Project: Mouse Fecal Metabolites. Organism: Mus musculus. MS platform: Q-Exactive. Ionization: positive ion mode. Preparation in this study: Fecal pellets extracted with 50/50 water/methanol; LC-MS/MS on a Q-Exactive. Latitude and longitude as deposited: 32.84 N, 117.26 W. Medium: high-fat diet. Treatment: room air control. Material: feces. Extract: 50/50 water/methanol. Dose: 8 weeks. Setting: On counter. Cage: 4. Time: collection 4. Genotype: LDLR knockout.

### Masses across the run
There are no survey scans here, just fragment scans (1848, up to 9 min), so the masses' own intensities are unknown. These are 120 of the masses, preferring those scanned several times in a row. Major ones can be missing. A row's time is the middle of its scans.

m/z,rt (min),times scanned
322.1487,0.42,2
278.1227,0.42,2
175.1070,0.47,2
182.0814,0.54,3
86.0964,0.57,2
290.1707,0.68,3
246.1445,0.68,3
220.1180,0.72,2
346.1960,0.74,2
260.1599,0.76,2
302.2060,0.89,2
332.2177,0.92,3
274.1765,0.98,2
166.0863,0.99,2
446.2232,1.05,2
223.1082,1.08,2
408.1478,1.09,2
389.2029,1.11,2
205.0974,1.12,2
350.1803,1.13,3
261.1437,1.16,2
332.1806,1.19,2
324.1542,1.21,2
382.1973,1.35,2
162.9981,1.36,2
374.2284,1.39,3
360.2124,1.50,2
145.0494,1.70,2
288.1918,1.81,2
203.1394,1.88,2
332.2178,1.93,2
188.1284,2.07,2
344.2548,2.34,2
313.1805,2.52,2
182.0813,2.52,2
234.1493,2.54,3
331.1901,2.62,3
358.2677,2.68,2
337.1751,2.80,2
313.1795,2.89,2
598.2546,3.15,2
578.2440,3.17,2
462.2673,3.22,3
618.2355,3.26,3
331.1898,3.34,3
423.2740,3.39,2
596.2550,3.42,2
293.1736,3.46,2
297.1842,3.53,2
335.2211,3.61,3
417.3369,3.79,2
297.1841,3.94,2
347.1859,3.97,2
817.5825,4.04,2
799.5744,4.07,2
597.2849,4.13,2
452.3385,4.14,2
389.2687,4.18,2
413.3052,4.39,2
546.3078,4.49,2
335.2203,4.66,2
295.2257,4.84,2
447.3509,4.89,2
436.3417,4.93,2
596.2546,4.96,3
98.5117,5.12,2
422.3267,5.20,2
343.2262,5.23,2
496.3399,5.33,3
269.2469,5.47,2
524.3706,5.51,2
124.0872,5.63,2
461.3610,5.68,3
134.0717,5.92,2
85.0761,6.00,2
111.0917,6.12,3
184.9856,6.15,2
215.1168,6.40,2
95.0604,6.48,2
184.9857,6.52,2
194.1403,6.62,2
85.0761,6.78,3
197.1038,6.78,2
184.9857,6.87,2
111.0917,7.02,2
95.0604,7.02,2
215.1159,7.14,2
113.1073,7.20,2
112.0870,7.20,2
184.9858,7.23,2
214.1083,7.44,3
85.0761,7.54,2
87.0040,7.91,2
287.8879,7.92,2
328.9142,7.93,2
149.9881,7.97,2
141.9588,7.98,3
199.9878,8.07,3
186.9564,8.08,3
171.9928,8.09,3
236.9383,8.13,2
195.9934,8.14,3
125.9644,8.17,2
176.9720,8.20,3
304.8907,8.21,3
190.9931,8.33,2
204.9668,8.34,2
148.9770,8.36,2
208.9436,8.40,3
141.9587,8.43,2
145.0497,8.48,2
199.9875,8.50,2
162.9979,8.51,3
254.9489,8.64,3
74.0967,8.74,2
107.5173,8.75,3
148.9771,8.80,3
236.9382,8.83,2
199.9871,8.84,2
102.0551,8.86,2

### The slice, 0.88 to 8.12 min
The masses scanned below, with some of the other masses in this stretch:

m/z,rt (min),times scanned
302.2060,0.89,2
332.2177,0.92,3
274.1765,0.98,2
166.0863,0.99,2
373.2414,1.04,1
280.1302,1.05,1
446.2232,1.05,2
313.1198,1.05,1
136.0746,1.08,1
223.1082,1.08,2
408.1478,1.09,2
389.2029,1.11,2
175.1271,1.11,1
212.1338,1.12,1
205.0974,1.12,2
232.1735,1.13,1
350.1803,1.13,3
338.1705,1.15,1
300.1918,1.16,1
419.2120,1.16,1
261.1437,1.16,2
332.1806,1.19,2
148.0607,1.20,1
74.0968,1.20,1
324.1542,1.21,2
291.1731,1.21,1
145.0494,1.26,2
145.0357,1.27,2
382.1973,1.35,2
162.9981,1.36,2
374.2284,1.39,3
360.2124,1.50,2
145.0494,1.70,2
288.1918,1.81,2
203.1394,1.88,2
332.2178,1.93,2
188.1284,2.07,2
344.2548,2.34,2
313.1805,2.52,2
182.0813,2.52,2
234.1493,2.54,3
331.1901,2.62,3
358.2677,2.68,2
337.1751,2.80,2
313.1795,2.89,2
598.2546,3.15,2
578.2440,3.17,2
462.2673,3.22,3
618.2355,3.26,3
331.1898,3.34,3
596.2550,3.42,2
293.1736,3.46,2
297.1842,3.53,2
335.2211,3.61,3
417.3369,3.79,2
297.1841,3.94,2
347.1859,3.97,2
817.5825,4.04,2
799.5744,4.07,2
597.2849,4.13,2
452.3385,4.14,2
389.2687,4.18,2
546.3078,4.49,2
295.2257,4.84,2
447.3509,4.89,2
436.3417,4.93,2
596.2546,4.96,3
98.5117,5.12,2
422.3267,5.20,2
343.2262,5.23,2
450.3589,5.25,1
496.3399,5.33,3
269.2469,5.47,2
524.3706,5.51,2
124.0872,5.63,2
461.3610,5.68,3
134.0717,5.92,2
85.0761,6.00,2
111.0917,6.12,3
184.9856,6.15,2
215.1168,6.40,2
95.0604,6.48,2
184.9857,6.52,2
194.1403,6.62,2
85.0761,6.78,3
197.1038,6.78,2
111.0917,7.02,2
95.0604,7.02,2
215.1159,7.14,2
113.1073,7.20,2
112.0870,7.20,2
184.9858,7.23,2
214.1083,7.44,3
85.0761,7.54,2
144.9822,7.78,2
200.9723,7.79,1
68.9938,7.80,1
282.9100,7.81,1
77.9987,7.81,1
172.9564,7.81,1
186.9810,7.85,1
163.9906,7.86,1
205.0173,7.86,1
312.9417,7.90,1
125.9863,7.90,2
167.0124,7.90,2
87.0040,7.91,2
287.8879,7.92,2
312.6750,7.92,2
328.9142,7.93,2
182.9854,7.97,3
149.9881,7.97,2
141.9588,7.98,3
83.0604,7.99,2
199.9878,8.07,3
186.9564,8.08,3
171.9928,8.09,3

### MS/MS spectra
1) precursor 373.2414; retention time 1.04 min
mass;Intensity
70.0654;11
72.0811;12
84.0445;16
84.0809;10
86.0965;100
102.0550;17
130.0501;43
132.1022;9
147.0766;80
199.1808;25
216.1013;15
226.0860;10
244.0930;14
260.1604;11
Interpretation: Likely formula C17H32N4O5 ([M+H]+, ion C17H33N4O5+). (p = 0.94). Likely class: Polypeptides.
Peaks: 260.1604 = C11H22N3O4+; 244.0930 = C9H14N3O5+; 199.1808 = C11H23N2O+; 147.0766 = C5H11N2O3+; 132.1022 = C6H14NO2+; 130.0501 = C5H8NO3+; 102.0550 = C4H8NO2+; 86.0965 = C5H12N+; 84.0809 = C5H10N+; 84.0445 = C4H6NO+; 72.0811 = C4H10N+; 70.0654 = C4H8N+
Ranked candidates for C17H32N4O5 [M+H]+: Leu-Leu-Gln, CC(C)CC(N)C(=O)NC(CC(C)C)C(=O)NC(CCC(N)=O)C(=O)O: 0.12; Ile-Ile-Gln, CCC(C)C(N)C(=O)NC(C(=O)NC(CCC(N)=O)C(=O)O)C(C)CC: 0.09; Leu-Ile-Gln, CCC(C)C(NC(=O)C(N)CC(C)C)C(=O)NC(CCC(N)=O)C(=O)O: 0.08; Ile-Leu-Gln, CCC(C)C(N)C(=O)NC(CC(C)C)C(=O)NC(CCC(N)=O)C(=O)O: 0.07; something else: 0.64

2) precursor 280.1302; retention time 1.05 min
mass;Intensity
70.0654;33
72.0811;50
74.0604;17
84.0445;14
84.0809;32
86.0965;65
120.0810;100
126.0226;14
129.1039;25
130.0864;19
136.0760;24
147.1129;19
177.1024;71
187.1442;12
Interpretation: [M+H]+ of C13H17N3O4; a weak lead is asparaginyl-phenylalanine, NC(=O)CC(N)C(=O)NC(Cc1ccccc1)C(=O)O or something close to it. This scan alone may not settle the call. (p = 0.69).
Peaks: 177.1024 = C10H13N2O+; 136.0760 = C8H10NO+; 130.0864 = C6H12NO2+; 120.0810 = C8H10N+; 86.0965 = C5H12N+; 84.0809 = C5H10N+; 84.0445 = C4H6NO+; 74.0604 = C3H8NO+; 72.0811 = C4H10N+; 70.0654 = C4H8N+

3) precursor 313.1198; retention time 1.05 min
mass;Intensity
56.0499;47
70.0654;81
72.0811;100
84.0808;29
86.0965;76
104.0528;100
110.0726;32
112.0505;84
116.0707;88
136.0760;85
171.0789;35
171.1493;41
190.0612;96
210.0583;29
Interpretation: [M+H]+ of C14H20N2O4S; probably Methionyl-tyrosine, CSCCC(N)C(=O)NC(Cc1ccc(O)cc1)C(=O)O or a near isomer. (p = 0.72). Likely class: Carboxylic acids and derivatives.
Peaks: 210.0583 = C10H12NO2S+; 190.0612 = C11H10O3+•; 136.0760 = C8H10NO+; 116.0707 = C5H10NO2+; 104.0528 = C4H10NS+; 86.0965 = C5H12N+; 84.0808 = C5H10N+; 72.0811 = C4H10N+; 70.0654 = C4H8N+; 56.0499 = C3H6N+

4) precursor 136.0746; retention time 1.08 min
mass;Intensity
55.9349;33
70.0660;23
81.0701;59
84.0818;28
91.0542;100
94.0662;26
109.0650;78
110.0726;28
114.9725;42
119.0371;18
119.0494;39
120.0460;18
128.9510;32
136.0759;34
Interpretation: Best ion formula, uncertain: C8H10NO+. This scan alone may not settle the call. (p = 0.66).
Peaks: 136.0759 = C8H10NO+ precursor; 119.0494 = C8H7O+; 109.0650 = C7H9O+; 94.0662 = C6H8N+; 91.0542 = C7H7+; 81.0701 = C6H9+; 70.0660 = C4H8N+

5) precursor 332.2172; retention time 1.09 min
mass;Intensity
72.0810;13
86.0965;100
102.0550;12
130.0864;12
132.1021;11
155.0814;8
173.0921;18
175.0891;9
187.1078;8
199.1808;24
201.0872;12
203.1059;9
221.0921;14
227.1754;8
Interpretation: [M+H]+ of C15H29N3O5; a weak lead is Leu-Ser-Ile, CCC(C)C(NC(=O)C(CO)NC(=O)C(N)CC(C)C)C(=O)O or something close to it. (p = 0.52).
Peaks: 227.1754 = C12H23N2O2+; 203.1059 = C13H15O2+; 201.0872 = C8H13N2O4+; 199.1808 = C11H23N2O+; 187.1078 = C8H15N2O3+; 173.0921 = C7H13N2O3+; 155.0814 = C7H11N2O2+; 132.1021 = C6H14NO2+; 130.0864 = C6H12NO2+; 102.0550 = C4H8NO2+; 86.0965 = C5H12N+; 72.0810 = C4H10N+

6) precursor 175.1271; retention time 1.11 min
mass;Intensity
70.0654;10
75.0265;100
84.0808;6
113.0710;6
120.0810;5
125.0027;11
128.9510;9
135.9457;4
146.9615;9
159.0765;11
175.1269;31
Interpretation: Best ion formula, uncertain: C8H19N2S+. (p = 0.72).
Peaks: 175.1269 = C8H19N2S+ precursor; 84.0808 = C5H10N+; 75.0265 = C3H7S+; 70.0654 = C4H8N+

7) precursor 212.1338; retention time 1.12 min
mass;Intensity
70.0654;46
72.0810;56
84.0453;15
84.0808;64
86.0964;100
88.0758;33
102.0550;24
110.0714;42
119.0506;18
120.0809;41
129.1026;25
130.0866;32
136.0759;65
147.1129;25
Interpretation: Not annotated.

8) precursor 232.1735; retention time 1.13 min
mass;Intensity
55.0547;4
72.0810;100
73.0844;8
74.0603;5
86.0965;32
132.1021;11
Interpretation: [M+H]+ of C11H22N2O3; a weak lead is H-Ile-Val-OH, CCC(C)C(N)C(=O)NC(C(=O)O)C(C)C or something close to it. (p = 0.65) Likely class: Carboxylic acids and derivatives. What was isolated is the M+1 isotope of that ion.

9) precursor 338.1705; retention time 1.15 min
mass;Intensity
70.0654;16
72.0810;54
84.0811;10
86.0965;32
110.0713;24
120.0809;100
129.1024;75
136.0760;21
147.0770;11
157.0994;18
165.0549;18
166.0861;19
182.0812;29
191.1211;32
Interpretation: [M+H]+ of C16H23N3O5; a weak lead is Thr-Ala-Phe, CC(NC(=O)C(N)C(C)O)C(=O)NC(Cc1ccccc1)C(=O)O or something close to it. (p = 0.51).
Peaks: 182.0812 = C9H12NO3+; 166.0861 = C9H12NO2+; 165.0549 = C9H9O3+; 147.0770 = C5H11N2O3+; 136.0760 = C8H10NO+; 129.1024 = C6H13N2O+; 120.0809 = C8H10N+; 110.0713 = C5H8N3+; 86.0965 = C5H12N+; 84.0811 = C5H10N+; 72.0810 = C4H10N+; 70.0654 = C4H8N+

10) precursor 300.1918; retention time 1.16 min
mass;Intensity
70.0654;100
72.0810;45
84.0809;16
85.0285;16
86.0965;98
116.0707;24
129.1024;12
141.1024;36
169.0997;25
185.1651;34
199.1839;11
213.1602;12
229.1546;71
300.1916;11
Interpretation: [M+H]+ of C14H25N3O4; a weak lead is Ala-Pro-Ile, CCC(C)C(NC(=O)C1CCCN1C(=O)C(C)N)C(=O)O or something close to it. (p = 0.51). Likely class: Carboxylic acids and derivatives.
Peaks: 300.1916 = C14H26N3O4+ precursor; 229.1546 = C11H21N2O3+; 213.1602 = C11H21N2O2+; 185.1651 = C10H21N2O+; 141.1024 = C7H13N2O+; 129.1024 = C6H13N2O+; 116.0707 = C5H10NO2+; 86.0965 = C5H12N+; 85.0285 = C4H5O2+; 84.0809 = C5H10N+; 72.0810 = C4H10N+; 70.0654 = C4H8N+
Ranked candidates for C14H25N3O4 [M+H]+: Ala-Pro-Ile, CCC(C)C(NC(=O)C1CCCN1C(=O)C(C)N)C(=O)O: 0.11; Ala-Pro-Leu, CC(C)CC(NC(=O)C1CCCN1C(=O)C(C)N)C(=O)O: 0.05; something else: 0.84

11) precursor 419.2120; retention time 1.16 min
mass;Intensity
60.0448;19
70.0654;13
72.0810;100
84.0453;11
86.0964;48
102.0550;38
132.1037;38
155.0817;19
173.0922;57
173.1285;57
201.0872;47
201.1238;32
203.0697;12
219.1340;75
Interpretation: Likely formula C17H30N4O8 ([M+H]+, ion C17H31N4O8+). (p = 0.89). Likely class: Polypeptides. This scan alone may not settle the call.
Peaks: 219.1340 = C9H19N2O4+; 203.0697 = C12H11O3+; 201.1238 = C9H17N2O3+; 201.0872 = C8H13N2O4+; 173.1285 = C8H17N2O2+; 173.0922 = C7H13N2O3+; 155.0817 = C7H11N2O2+; 102.0550 = C4H8NO2+; 86.0964 = C5H12N+; 84.0453 = C4H6NO+; 72.0810 = C4H10N+; 70.0654 = C4H8N+; 60.0448 = C2H6NO+

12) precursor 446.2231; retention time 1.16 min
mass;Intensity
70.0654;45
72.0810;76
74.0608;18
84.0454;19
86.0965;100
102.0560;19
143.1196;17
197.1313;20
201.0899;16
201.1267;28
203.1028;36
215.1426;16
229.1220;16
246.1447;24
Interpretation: Best ion formula, uncertain: C18H32N5O8+. Another ion of the same compound would help confirm this. (p = 0.66).
Peaks: 246.1447 = C10H20N3O4+; 229.1220 = C15H17O2+; 215.1426 = C15H19O+; 203.1028 = C8H15N2O4+; 201.1267 = C14H17O+; 197.1313 = C15H17+; 102.0560 = C4H8NO2+; 86.0965 = C5H12N+; 84.0454 = C4H6NO+; 74.0608 = C3H8NO+; 72.0810 = C4H10N+; 70.0654 = C4H8N+

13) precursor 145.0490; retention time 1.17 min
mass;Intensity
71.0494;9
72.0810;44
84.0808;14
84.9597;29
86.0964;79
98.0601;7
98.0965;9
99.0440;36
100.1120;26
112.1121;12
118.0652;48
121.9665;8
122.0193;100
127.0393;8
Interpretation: Precursor loses CH2O2 to 99.0440.

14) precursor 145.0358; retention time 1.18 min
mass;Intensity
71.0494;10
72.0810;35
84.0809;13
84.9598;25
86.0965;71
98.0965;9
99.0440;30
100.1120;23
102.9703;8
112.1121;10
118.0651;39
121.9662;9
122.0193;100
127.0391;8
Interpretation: No annotation.

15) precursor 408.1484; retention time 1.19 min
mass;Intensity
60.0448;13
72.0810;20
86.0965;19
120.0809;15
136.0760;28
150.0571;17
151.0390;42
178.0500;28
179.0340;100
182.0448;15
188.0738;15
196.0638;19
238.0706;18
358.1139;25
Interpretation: Likely formula C16H25NO11 ([M+H]+, ion C16H26NO11+). (p = 0.87). Likely class: Organooxygen compounds.
Peaks: 358.1139 = C15H20NO9+; 182.0448 = C8H8NO4+; 179.0340 = C9H7O4+; 178.0500 = C9H8NO3+; 151.0390 = C8H7O3+; 136.0760 = C8H10NO+; 120.0809 = C8H10N+; 86.0965 = C5H12N+; 72.0810 = C4H10N+; 60.0448 = C2H6NO+
Ranked candidates for C16H25NO11 [M+H]+: COC1(C(=O)O)CC(O)C(NC(C)=O)C(C(OC(C)=O)C(O)COC(C)=O)O1 (in silico): 0.08; COC1(C(=O)O)CC(OC(C)=O)C(NC(C)=O)C(C(O)C(O)COC(C)=O)O1: 0.04; something else: 0.88

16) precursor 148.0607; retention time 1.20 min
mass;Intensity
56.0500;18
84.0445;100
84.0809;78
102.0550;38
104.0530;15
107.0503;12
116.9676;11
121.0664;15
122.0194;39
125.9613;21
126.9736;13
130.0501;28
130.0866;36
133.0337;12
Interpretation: [M+H]+ of C5H9NO4, probably glutamic acid, NC(CCC(=O)O)C(=O)O.

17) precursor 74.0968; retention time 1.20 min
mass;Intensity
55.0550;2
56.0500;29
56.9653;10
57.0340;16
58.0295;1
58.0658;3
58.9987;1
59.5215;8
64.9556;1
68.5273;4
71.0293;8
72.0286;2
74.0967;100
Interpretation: Likely formula C4H11N ([M+H]+, ion C4H12N+).

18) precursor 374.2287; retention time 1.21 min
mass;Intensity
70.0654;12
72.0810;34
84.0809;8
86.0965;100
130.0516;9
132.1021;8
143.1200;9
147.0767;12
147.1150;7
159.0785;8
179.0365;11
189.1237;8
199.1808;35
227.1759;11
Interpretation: Likely formula C17H31N3O6 ([M+H]+, ion C17H32N3O6+). (p = 0.97).
Peaks: 227.1759 = C12H23N2O2+; 199.1808 = C11H23N2O+; 189.1237 = C8H17N2O3+; 147.0767 = C5H11N2O3+; 132.1021 = C6H14NO2+; 86.0965 = C5H12N+; 84.0809 = C5H10N+; 72.0810 = C4H10N+; 70.0654 = C4H8N+
Ranked candidates for C17H31N3O6 [M+H]+: Leu-Leu-Glu, CC(C)CC(N)C(=O)NC(CC(C)C)C(=O)NC(CCC(=O)O)C(=O)O: 0.11; Ile-Leu-Glu, CCC(C)C(N)C(=O)NC(CC(C)C)C(=O)NC(CCC(=O)O)C(=O)O: 0.06; Ile-Ile-Glu, CCC(C)C(N)C(=O)NC(C(=O)NC(CCC(=O)O)C(=O)O)C(C)CC: 0.04; something else: 0.79

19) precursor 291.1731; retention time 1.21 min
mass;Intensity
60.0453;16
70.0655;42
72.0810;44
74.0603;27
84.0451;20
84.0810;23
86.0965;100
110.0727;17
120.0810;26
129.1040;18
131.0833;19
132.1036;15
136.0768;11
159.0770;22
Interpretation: Likely formula C12H23N3O5 ([M+H]+, ion C12H24N3O5+). What was isolated is the M+1 isotope of that ion. (p = 0.71)

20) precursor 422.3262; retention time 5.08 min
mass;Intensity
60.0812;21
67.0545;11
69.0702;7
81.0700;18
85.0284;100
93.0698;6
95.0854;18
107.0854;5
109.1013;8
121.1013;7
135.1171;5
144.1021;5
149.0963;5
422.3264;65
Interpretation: Ion formula C25H44NO4+; adduct and structure open. (p = 1.00). Likely class: Fatty Acyls.
Peaks: 422.3264 = C25H44NO4+ precursor; 149.0963 = C10H13O+; 144.1021 = C7H14NO2+; 135.1171 = C10H15+; 121.1013 = C9H13+; 109.1013 = C8H13+; 107.0854 = C8H11+; 95.0854 = C7H11+; 93.0698 = C7H9+; 85.0284 = C4H5O2+; 81.0700 = C6H9+; 69.0702 = C5H9+; 67.0545 = C5H7+; 60.0812 = C3H10N+

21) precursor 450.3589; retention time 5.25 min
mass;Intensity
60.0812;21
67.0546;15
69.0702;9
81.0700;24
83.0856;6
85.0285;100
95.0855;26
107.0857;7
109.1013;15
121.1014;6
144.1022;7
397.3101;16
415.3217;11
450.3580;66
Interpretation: Ion formula C27H48NO4+; adduct and structure open. (p = 1.00). Likely class: Fatty Acyls.
Peaks: 450.3580 = C27H48NO4+ precursor; 415.3217 = C27H43O3+; 397.3101 = C27H41O2+; 144.1022 = C7H14NO2+; 121.1014 = C9H13+; 109.1013 = C8H13+; 107.0857 = C8H11+; 95.0855 = C7H11+; 85.0285 = C4H5O2+; 83.0856 = C6H11+; 81.0700 = C6H9+; 69.0702 = C5H9+; 67.0546 = C5H7+; 60.0812 = C3H10N+

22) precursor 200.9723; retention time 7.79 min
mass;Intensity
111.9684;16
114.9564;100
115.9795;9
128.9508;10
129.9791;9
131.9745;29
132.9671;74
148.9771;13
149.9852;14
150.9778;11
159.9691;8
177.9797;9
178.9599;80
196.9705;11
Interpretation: Likely inorganic or metal-containing ion. (p = 0.80)

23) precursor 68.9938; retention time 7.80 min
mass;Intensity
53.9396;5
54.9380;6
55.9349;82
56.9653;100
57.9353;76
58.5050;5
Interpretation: Likely inorganic or metal-containing ion. (p = 0.80)

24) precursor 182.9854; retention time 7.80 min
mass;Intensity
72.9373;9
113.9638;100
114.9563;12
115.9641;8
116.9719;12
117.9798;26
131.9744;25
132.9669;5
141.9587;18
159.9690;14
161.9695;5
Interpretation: Likely inorganic or metal-containing ion. (p = 0.80)

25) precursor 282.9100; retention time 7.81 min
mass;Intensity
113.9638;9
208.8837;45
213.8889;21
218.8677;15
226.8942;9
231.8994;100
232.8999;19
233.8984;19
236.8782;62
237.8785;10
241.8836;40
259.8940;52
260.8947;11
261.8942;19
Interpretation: Likely inorganic or metal-containing ion. (p = 0.80)

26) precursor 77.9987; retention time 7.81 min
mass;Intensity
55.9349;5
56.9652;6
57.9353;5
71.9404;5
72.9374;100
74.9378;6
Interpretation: Likely inorganic or metal-containing ion. (p = 0.80)

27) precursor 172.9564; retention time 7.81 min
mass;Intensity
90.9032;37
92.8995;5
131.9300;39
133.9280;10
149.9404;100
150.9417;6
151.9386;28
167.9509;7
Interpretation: Likely inorganic or metal-containing ion. (p = 0.80)

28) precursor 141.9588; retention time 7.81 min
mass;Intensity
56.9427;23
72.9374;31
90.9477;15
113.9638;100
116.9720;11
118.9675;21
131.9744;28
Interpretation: Likely inorganic or metal-containing ion. (p = 0.80)

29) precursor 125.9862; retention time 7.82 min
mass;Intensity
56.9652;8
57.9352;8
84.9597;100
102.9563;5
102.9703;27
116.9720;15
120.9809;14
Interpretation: Likely inorganic or metal-containing ion. (p = 0.80)

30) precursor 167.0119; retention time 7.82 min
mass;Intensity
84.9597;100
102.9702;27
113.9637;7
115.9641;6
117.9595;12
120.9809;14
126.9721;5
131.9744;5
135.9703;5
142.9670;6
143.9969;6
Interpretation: Likely inorganic or metal-containing ion. (p = 0.80)

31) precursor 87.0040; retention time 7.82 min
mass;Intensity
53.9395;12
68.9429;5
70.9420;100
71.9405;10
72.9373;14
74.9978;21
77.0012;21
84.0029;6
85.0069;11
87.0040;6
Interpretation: Likely inorganic or metal-containing ion. This scan alone may not settle the call. (p = 0.78)

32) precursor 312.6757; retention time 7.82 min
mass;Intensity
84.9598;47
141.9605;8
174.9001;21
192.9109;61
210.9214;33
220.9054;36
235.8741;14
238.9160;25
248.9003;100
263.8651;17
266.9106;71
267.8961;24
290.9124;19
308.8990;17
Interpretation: Likely inorganic or metal-containing ion. (p = 0.80)

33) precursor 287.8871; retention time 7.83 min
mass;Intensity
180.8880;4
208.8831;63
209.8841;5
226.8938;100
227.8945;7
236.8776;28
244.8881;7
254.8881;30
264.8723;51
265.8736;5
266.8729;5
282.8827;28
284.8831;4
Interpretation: Likely inorganic or metal-containing ion. (p = 0.80)

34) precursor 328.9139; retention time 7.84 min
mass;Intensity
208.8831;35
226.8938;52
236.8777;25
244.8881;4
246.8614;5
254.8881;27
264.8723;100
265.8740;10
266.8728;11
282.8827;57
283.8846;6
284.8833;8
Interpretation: Likely inorganic or metal-containing ion. (p = 0.80)

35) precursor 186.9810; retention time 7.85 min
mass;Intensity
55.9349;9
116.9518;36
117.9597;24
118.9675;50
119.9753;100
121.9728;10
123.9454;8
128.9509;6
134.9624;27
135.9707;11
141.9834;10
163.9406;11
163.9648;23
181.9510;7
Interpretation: Likely inorganic or metal-containing ion. (p = 0.80)

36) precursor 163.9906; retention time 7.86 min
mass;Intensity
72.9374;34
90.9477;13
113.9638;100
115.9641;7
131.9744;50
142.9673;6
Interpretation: Likely inorganic or metal-containing ion. (p = 0.80)

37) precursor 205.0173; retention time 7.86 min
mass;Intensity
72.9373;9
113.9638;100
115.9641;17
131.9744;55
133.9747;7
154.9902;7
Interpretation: Likely inorganic or metal-containing ion. (p = 0.80)

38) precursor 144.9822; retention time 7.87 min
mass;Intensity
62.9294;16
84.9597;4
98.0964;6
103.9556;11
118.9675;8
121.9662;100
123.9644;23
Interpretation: Likely inorganic or metal-containing ion. (p = 0.80)

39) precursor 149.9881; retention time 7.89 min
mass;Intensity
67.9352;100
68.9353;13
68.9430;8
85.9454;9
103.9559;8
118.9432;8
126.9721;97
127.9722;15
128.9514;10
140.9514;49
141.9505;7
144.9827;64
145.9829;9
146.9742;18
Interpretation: Likely inorganic or metal-containing ion. (p = 0.80)

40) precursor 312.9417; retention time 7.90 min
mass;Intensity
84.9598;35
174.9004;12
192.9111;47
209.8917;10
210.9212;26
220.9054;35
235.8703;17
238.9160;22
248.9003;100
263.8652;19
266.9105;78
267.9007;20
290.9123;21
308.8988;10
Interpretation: Likely inorganic or metal-containing ion. (p = 0.80)

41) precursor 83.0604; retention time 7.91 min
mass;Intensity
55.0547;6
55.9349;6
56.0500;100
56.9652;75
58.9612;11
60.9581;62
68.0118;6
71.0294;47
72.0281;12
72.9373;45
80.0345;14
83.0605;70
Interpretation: Ion formula C4H7N2+; adduct and structure open. This scan alone may not settle the call. Much of the strong signal is not assigned to this ion.

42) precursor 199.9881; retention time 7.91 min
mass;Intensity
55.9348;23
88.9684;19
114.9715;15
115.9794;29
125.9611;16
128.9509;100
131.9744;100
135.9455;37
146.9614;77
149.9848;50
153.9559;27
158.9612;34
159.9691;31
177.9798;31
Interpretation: Likely inorganic or metal-containing ion. (p = 0.80)

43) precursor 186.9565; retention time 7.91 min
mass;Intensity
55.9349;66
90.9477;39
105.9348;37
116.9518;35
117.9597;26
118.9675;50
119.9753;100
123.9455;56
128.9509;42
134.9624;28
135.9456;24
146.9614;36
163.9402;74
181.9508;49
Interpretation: Likely inorganic or metal-containing ion. (p = 0.80)

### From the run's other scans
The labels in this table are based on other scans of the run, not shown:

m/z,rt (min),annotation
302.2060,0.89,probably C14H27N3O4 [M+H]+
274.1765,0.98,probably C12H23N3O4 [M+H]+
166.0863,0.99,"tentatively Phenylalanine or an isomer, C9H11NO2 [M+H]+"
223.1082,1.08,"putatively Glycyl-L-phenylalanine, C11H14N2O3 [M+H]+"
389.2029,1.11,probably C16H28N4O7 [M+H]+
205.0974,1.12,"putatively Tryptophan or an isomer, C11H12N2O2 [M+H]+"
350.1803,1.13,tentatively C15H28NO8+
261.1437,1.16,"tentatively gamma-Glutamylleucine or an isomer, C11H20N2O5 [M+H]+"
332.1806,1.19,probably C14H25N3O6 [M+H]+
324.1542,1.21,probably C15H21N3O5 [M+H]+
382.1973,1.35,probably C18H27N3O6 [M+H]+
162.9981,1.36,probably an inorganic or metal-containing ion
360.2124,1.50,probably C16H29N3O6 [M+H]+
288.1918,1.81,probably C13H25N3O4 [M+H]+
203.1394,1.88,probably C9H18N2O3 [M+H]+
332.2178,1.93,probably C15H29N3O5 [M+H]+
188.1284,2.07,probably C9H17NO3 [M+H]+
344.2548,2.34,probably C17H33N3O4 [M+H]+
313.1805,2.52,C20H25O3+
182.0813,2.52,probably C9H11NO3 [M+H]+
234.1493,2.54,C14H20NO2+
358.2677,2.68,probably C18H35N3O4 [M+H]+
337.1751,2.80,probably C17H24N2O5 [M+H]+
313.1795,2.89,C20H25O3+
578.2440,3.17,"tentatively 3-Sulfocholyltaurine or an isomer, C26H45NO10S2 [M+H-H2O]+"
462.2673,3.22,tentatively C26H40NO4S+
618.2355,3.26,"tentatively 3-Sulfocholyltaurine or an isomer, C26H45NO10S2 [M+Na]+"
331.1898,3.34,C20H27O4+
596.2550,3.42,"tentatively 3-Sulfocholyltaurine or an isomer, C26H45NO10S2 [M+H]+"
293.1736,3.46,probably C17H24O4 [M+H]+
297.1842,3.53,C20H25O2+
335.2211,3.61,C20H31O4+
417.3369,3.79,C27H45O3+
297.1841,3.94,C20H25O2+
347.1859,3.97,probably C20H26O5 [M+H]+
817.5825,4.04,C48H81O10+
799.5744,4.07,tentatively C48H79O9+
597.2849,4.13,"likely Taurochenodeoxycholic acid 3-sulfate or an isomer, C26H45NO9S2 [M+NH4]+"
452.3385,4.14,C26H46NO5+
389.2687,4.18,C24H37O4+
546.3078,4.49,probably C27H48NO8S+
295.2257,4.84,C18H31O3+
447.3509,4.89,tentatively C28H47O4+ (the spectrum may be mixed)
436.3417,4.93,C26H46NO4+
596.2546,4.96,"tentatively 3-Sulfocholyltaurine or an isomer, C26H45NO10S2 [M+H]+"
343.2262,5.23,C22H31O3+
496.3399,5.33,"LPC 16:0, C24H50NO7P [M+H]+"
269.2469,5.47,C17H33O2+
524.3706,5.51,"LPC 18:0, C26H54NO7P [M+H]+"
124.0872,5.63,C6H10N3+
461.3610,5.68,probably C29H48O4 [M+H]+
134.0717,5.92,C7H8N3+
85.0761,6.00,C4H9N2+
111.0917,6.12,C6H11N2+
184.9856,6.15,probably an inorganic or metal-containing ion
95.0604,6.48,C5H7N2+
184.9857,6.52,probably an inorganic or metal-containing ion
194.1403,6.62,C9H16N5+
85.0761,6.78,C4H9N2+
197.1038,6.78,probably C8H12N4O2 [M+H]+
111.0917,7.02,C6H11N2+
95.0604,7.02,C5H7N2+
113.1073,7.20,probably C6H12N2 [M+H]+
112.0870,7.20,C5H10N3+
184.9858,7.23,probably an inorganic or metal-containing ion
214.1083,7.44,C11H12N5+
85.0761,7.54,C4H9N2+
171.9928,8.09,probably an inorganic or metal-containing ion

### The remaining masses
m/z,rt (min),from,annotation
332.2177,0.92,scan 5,"tentatively Leu-Ser-Ile or an isomer, C15H29N3O5 [M+H]+"
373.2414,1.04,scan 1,probably C17H32N4O5 [M+H]+
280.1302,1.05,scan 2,"tentatively asparaginyl-phenylalanine or an isomer, C13H17N3O4 [M+H]+"
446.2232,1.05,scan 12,tentatively C18H32N5O8+
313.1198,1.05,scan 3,"likely Methionyl-tyrosine or an isomer, C14H20N2O4S [M+H]+"
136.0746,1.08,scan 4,tentatively C8H10NO+
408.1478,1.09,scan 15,probably C16H25NO11 [M+H]+
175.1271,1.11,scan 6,tentatively C8H19N2S+
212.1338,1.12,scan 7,not assigned
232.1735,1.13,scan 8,perhaps an isotope peak of C11H23N2O3+
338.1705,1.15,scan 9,"tentatively Thr-Ala-Phe or an isomer, C16H23N3O5 [M+H]+"
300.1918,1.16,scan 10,"tentatively Ala-Pro-Ile or an isomer, C14H25N3O4 [M+H]+"
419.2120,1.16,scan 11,probably C17H30N4O8 [M+H]+
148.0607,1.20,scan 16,"likely glutamic acid, C5H9NO4 [M+H]+"
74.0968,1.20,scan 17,probably C4H11N [M+H]+
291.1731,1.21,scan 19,perhaps an isotope peak of C12H24N3O5+
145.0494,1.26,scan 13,not assigned
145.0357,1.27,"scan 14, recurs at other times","not assigned (perhaps background, or a peak's tail)"
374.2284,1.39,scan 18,probably C17H31N3O6 [M+H]+
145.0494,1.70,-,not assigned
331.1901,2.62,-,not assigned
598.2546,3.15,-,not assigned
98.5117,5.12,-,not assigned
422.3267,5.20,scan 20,C25H44NO4+
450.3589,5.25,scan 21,C27H48NO4+
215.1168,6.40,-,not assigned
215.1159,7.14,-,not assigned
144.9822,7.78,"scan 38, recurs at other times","probably an inorganic or metal-containing ion (perhaps background, or a peak's tail)"
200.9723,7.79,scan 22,probably an inorganic or metal-containing ion
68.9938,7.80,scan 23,probably an inorganic or metal-containing ion
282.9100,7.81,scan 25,probably an inorganic or metal-containing ion
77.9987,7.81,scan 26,probably an inorganic or metal-containing ion
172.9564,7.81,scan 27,probably an inorganic or metal-containing ion
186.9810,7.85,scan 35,probably an inorganic or metal-containing ion
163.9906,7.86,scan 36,probably an inorganic or metal-containing ion
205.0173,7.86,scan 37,probably an inorganic or metal-containing ion
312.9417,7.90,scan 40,probably an inorganic or metal-containing ion
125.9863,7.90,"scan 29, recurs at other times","probably an inorganic or metal-containing ion (perhaps background, or a peak's tail)"
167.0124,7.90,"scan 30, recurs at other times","probably an inorganic or metal-containing ion (perhaps background, or a peak's tail)"
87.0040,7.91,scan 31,probably an inorganic or metal-containing ion
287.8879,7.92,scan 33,probably an inorganic or metal-containing ion
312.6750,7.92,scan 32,probably an inorganic or metal-containing ion
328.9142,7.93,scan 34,probably an inorganic or metal-containing ion
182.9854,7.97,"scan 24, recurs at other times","probably an inorganic or metal-containing ion (perhaps background, or a peak's tail)"
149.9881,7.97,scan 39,probably an inorganic or metal-containing ion
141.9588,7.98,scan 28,probably an inorganic or metal-containing ion
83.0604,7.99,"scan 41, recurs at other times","probably C4H7N2+ (the spectrum may be mixed) (perhaps background, or a peak's tail)"
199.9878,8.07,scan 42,probably an inorganic or metal-containing ion
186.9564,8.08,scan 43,probably an inorganic or metal-containing ion